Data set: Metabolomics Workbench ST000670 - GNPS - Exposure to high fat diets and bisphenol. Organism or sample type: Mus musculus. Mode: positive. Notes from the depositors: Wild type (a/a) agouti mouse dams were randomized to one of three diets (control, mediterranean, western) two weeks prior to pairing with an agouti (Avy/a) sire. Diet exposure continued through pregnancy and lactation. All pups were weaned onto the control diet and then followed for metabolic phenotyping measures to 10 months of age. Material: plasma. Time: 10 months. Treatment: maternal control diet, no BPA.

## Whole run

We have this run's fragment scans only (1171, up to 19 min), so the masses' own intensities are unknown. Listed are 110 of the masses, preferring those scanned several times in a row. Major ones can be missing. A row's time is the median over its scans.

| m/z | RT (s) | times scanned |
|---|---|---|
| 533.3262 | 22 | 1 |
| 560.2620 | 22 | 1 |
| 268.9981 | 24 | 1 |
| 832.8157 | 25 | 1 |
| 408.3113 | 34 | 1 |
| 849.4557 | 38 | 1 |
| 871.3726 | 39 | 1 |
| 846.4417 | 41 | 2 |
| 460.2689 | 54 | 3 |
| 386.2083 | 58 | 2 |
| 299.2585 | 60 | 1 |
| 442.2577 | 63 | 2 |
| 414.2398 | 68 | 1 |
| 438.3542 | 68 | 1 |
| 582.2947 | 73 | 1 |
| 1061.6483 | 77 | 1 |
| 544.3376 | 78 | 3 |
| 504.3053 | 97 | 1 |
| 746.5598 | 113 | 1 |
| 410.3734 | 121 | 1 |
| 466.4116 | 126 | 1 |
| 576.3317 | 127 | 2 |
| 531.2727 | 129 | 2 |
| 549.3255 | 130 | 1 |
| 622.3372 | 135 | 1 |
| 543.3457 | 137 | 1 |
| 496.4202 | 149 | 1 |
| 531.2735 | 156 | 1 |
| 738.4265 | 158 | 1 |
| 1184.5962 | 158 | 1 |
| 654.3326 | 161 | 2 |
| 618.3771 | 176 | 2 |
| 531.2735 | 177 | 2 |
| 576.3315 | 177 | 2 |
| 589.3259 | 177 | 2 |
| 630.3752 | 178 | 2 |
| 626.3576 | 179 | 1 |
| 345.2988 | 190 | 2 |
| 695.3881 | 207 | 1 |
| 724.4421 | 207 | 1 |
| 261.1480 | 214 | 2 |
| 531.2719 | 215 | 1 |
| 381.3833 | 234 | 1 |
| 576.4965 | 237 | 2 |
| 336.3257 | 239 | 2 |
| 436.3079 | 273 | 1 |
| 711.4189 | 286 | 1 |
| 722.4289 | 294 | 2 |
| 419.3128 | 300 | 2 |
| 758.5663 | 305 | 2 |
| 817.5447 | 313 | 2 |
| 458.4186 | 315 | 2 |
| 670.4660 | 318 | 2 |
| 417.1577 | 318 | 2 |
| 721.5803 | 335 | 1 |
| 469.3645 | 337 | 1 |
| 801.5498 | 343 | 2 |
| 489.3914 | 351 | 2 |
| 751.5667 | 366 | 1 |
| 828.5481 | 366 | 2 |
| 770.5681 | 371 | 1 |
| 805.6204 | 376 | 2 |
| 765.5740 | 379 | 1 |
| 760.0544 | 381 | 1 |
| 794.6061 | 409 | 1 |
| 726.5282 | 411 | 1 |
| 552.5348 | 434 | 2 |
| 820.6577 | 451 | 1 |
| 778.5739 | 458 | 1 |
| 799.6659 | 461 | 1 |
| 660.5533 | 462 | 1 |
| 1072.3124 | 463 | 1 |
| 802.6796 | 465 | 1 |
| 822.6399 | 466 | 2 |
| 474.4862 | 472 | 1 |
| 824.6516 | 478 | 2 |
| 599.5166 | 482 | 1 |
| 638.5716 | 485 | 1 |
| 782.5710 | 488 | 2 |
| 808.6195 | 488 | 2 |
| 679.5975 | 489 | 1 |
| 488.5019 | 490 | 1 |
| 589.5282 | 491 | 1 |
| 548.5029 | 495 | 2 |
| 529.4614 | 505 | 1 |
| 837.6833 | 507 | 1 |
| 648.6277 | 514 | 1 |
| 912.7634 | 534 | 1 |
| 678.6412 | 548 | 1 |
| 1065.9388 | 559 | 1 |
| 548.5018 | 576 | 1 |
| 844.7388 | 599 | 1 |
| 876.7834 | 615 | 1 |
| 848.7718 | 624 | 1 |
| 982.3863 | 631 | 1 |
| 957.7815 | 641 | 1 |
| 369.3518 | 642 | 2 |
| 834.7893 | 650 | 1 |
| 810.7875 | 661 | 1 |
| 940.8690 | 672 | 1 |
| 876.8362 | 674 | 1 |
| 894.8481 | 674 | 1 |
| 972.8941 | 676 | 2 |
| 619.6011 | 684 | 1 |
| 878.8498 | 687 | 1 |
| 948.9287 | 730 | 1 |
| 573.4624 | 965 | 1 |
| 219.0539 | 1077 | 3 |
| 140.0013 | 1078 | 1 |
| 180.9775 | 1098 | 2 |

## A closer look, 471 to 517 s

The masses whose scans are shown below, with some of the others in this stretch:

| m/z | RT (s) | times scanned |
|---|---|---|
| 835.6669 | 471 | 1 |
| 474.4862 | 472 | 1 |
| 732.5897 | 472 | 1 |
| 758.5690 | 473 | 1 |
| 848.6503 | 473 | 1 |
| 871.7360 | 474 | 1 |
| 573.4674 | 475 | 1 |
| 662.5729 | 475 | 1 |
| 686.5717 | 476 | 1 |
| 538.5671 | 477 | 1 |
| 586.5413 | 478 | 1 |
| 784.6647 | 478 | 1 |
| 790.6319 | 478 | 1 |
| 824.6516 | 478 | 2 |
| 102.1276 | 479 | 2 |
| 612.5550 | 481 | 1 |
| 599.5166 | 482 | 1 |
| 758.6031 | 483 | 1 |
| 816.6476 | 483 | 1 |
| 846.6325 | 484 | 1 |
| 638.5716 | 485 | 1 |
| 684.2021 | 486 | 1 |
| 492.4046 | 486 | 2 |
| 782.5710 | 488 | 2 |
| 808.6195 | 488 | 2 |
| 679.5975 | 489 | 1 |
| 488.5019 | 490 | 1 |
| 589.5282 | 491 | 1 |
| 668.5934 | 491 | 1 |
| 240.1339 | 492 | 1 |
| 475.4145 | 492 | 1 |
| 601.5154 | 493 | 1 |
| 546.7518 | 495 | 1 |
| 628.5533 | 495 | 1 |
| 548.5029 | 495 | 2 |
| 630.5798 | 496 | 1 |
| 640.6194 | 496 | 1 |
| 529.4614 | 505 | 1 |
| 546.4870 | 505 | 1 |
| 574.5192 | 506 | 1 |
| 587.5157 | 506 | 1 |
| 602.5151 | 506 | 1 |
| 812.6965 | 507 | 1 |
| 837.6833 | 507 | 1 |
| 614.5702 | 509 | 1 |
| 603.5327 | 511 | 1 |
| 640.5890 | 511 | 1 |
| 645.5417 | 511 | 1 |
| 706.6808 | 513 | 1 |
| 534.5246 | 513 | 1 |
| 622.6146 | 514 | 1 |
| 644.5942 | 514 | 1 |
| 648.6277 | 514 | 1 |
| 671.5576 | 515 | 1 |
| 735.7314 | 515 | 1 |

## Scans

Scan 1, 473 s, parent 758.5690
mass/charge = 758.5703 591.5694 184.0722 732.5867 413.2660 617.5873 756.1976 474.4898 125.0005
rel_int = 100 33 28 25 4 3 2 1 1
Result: phosphatidylcholine; PC 34:2; C42H80NO8P; [M+H]+. Sum composition; the individual chains are not resolved.

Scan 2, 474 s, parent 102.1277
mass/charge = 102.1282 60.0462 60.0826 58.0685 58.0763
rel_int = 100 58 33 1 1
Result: Ion formula probably C6H16N+.

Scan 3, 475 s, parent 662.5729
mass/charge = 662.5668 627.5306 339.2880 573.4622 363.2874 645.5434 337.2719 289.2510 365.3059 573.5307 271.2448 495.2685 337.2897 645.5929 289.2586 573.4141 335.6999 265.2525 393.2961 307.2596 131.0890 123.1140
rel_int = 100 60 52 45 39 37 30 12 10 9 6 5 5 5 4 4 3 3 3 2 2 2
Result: diacylglycerol; DG 38:4; C41H72O5; [M+NH4]+. Only the total of carbons and double bonds is known.

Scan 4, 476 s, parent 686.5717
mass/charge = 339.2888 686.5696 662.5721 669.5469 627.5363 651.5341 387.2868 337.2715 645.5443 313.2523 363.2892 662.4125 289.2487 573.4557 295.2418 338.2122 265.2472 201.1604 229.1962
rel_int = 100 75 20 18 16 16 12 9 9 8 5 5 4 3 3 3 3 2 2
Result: DG 40:6, C43H72O5, [M+NH4]+; diacylglycerol by its class-specific fragments.

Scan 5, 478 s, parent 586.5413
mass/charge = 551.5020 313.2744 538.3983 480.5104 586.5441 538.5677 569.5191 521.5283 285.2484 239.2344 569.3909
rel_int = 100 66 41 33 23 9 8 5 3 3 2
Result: DG 16:0_16:0, C35H68O5, [M+NH4]+; diacylglycerol by its class-specific fragments. The spectrum gives chain length, not branching or attachment site.

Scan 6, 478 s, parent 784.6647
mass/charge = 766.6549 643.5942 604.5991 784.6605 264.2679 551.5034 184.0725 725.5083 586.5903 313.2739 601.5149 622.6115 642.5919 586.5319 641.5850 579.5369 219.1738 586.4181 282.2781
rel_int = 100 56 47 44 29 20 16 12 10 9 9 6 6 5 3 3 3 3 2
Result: Likely formula C46H89NO8 ([M+H]+, ion C46H90NO8+). Confidence 0.96. Class: Sphingolipids.

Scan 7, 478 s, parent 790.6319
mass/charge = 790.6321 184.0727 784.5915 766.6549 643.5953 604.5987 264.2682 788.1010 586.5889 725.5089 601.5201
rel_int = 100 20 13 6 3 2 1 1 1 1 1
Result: Level 3: PC 36:0 | C44H88NO8P | [M+H]+.

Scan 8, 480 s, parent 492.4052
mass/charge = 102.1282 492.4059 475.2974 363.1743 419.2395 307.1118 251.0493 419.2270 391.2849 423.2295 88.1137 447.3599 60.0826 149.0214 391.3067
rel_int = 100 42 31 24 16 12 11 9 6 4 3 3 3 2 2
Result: Ion formula probably C30H54NO4+. This scan alone may not settle the call. Confidence 0.77.

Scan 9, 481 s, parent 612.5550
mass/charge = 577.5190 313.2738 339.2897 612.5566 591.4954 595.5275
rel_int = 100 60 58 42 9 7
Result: Lipid: DG 16:0_18:1 (C37H70O5, [M+NH4]+). Chain lengths come from the fragments; sn-positions and double-bond positions are open.

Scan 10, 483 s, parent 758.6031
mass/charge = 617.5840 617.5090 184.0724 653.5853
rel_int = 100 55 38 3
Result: Ion formula C43H85NO7P+; adduct and structure open. Confidence 0.98. Class: Glycerophospholipids.

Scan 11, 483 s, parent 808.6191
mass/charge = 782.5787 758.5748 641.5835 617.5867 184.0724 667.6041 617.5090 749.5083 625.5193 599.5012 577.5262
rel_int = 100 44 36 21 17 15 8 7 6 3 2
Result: Ion formula probably C47H87NO7P+. This scan alone may not settle the call.

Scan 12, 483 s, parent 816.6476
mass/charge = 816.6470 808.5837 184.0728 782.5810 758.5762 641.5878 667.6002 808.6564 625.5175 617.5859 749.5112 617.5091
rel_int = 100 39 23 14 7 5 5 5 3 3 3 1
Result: phosphatidylcholine; PC 38:1; C46H90NO8P; [M+H]+.

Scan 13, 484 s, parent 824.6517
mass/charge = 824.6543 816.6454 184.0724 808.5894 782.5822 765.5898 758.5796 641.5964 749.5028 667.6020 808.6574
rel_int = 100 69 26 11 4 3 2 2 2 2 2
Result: Ion formula probably C48H91NO7P+.

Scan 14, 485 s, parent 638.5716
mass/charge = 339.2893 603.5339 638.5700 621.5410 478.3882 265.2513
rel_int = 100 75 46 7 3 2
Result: The fragments point to diacylglycerol: DG 18:1_18:1, C39H72O5, [M+NH4]+. Double-bond positions are not determined.

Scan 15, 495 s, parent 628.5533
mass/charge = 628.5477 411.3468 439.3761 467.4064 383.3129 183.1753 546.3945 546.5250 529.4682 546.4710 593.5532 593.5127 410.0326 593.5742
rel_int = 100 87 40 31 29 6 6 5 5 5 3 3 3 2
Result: [M+NH4]+ of TG 34:0, C37H70O6 (rule-based lipid annotation).

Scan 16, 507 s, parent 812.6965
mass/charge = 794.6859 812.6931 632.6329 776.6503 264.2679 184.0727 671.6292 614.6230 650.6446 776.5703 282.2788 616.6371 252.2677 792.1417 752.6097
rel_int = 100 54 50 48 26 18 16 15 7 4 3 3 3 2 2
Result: Likely formula C48H93NO8 ([M+H]+, ion C48H94NO8+). Confidence 0.97. Class: Sphingolipids.

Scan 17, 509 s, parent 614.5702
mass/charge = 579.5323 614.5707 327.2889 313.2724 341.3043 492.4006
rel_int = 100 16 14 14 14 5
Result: Ion formula probably C37H76NO5+.

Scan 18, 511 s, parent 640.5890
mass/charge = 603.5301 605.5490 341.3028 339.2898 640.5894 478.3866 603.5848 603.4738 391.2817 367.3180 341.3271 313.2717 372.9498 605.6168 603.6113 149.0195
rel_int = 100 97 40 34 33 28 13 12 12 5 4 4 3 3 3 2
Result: Fragments are those of a diacylglycerol. Mass fits DG 18:0_18:1, C39H74O5, as [M+NH4]+.

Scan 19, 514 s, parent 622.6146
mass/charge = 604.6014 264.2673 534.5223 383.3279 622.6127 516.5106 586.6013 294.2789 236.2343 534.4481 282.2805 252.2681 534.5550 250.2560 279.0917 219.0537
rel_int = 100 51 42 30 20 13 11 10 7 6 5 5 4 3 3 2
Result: Lipid: Cer 18:1;O2/22:0 (C40H79NO3, [M+H]+). Double-bond positions are not determined.

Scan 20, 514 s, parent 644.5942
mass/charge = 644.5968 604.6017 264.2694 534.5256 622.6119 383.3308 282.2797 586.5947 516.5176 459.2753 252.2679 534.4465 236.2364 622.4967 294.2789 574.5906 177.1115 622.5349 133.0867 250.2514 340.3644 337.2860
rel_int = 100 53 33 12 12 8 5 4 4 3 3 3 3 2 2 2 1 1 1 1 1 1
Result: Comes out with scan 19, and the two masses fit one molecule, C40H79NO3, as [M+H]+ there and [M+Na]+ here. So this ion is probably C40H79NNaO3+.

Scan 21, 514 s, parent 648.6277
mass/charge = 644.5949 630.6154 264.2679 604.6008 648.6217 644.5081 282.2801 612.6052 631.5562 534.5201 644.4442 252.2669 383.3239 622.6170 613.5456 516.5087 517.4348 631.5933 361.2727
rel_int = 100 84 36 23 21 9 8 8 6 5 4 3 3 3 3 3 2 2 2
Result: [M+H]+ of Cer 18:1;O2/24:1, C42H81NO3 (rule-based lipid annotation). Double-bond positions are not determined.

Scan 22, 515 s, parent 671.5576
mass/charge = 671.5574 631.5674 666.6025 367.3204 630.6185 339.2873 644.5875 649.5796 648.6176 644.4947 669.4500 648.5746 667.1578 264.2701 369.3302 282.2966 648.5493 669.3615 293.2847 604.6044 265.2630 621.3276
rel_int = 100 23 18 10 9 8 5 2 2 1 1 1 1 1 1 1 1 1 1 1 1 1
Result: Ion formula probably C41H76NaO5+.

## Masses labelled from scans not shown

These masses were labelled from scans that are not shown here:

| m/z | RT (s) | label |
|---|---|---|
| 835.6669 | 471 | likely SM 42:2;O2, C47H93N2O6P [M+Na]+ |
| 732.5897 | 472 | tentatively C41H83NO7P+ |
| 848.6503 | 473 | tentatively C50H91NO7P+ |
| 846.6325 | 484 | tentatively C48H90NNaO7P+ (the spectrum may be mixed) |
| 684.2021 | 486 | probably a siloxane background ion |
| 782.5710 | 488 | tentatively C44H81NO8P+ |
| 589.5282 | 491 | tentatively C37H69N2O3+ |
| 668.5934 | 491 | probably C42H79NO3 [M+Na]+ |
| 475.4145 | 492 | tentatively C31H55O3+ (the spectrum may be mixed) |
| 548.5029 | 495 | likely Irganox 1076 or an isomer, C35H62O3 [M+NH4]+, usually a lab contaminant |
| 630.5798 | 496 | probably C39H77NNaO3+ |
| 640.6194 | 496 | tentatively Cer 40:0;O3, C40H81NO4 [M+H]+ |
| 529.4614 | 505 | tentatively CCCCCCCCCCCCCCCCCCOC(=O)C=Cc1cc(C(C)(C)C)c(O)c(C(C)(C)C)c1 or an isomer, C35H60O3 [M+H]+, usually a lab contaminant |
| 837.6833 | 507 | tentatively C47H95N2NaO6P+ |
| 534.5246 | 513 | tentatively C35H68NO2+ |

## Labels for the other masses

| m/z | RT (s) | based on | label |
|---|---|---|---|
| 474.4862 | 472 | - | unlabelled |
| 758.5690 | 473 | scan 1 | PC 34:2, C42H80NO8P [M+H]+ |
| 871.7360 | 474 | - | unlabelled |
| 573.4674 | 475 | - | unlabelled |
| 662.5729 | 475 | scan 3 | DG 38:4, C41H72O5 [M+NH4]+ |
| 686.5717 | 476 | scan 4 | DG 40:6, C43H72O5 [M+NH4]+ |
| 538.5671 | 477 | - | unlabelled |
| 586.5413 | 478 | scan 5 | DG 16:0_16:0, C35H68O5 [M+NH4]+ |
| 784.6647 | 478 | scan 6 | probably C46H89NO8 [M+H]+ |
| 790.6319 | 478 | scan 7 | PC 36:0, C44H88NO8P [M+H]+ |
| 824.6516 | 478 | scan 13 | tentatively C48H91NO7P+ |
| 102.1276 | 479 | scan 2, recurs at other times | tentatively C6H16N+ (perhaps background, or a peak's tail) |
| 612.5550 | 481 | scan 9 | DG 16:0_18:1, C37H70O5 [M+NH4]+ |
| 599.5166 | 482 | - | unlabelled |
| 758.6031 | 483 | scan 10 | C43H85NO7P+ |
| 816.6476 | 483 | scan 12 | PC 38:1, C46H90NO8P [M+H]+ |
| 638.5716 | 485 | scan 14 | DG 18:1_18:1, C39H72O5 [M+NH4]+ |
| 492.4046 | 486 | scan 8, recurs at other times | tentatively C30H54NO4+ (perhaps background, or a peak's tail) |
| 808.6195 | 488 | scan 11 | tentatively C47H87NO7P+ |
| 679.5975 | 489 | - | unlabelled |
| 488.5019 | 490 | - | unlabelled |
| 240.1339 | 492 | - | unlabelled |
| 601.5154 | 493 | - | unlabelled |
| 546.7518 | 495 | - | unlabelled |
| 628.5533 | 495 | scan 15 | TG 34:0, C37H70O6 [M+NH4]+ |
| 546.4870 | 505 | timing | probably [M+NH4]+ of the molecule that gives 529.4614 (C35H60O3), usually a lab contaminant |
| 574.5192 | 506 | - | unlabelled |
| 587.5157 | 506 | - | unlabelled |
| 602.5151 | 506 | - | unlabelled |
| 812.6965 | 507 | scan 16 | probably C48H93NO8 [M+H]+ |
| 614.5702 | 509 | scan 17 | tentatively C37H76NO5+ |
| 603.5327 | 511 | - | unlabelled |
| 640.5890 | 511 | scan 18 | DG 18:0_18:1, C39H74O5 [M+NH4]+ |
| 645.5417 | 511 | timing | probably [M+Na]+ of the molecule that gives 640.5890 (DG 18:0_18:1) |
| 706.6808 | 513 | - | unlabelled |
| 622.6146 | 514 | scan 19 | Cer 18:1;O2/22:0, C40H79NO3 [M+H]+ |
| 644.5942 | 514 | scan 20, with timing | probably [M+Na]+ of the molecule that gives 622.6146 (Cer 18:1;O2/22:0) |
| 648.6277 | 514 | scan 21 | Cer 18:1;O2/24:1, C42H81NO3 [M+H]+ |
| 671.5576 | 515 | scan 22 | tentatively C41H76NaO5+ |
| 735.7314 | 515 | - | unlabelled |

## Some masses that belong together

- At 505 s, 2 masses probably come from one molecule, tentatively CCCCCCCCCCCCCCCCCCOC(=O)C=Cc1cc(C(C)(C)C)c(O)c(C(C)(C)C)c1 or an isomer (C35H60O3), usually a lab contaminant: 529.4614 [M+H]+ and 546.4870 [M+NH4]+.
- At 511 s, 2 masses probably come from one molecule, DG 18:0_18:1 (C39H74O5): 640.5890 [M+NH4]+ and 645.5417 [M+Na]+.
- At 514 s, 2 masses probably come from one molecule, Cer 18:1;O2/22:0 (C40H79NO3): 622.6146 [M+H]+ and 644.5942 [M+Na]+.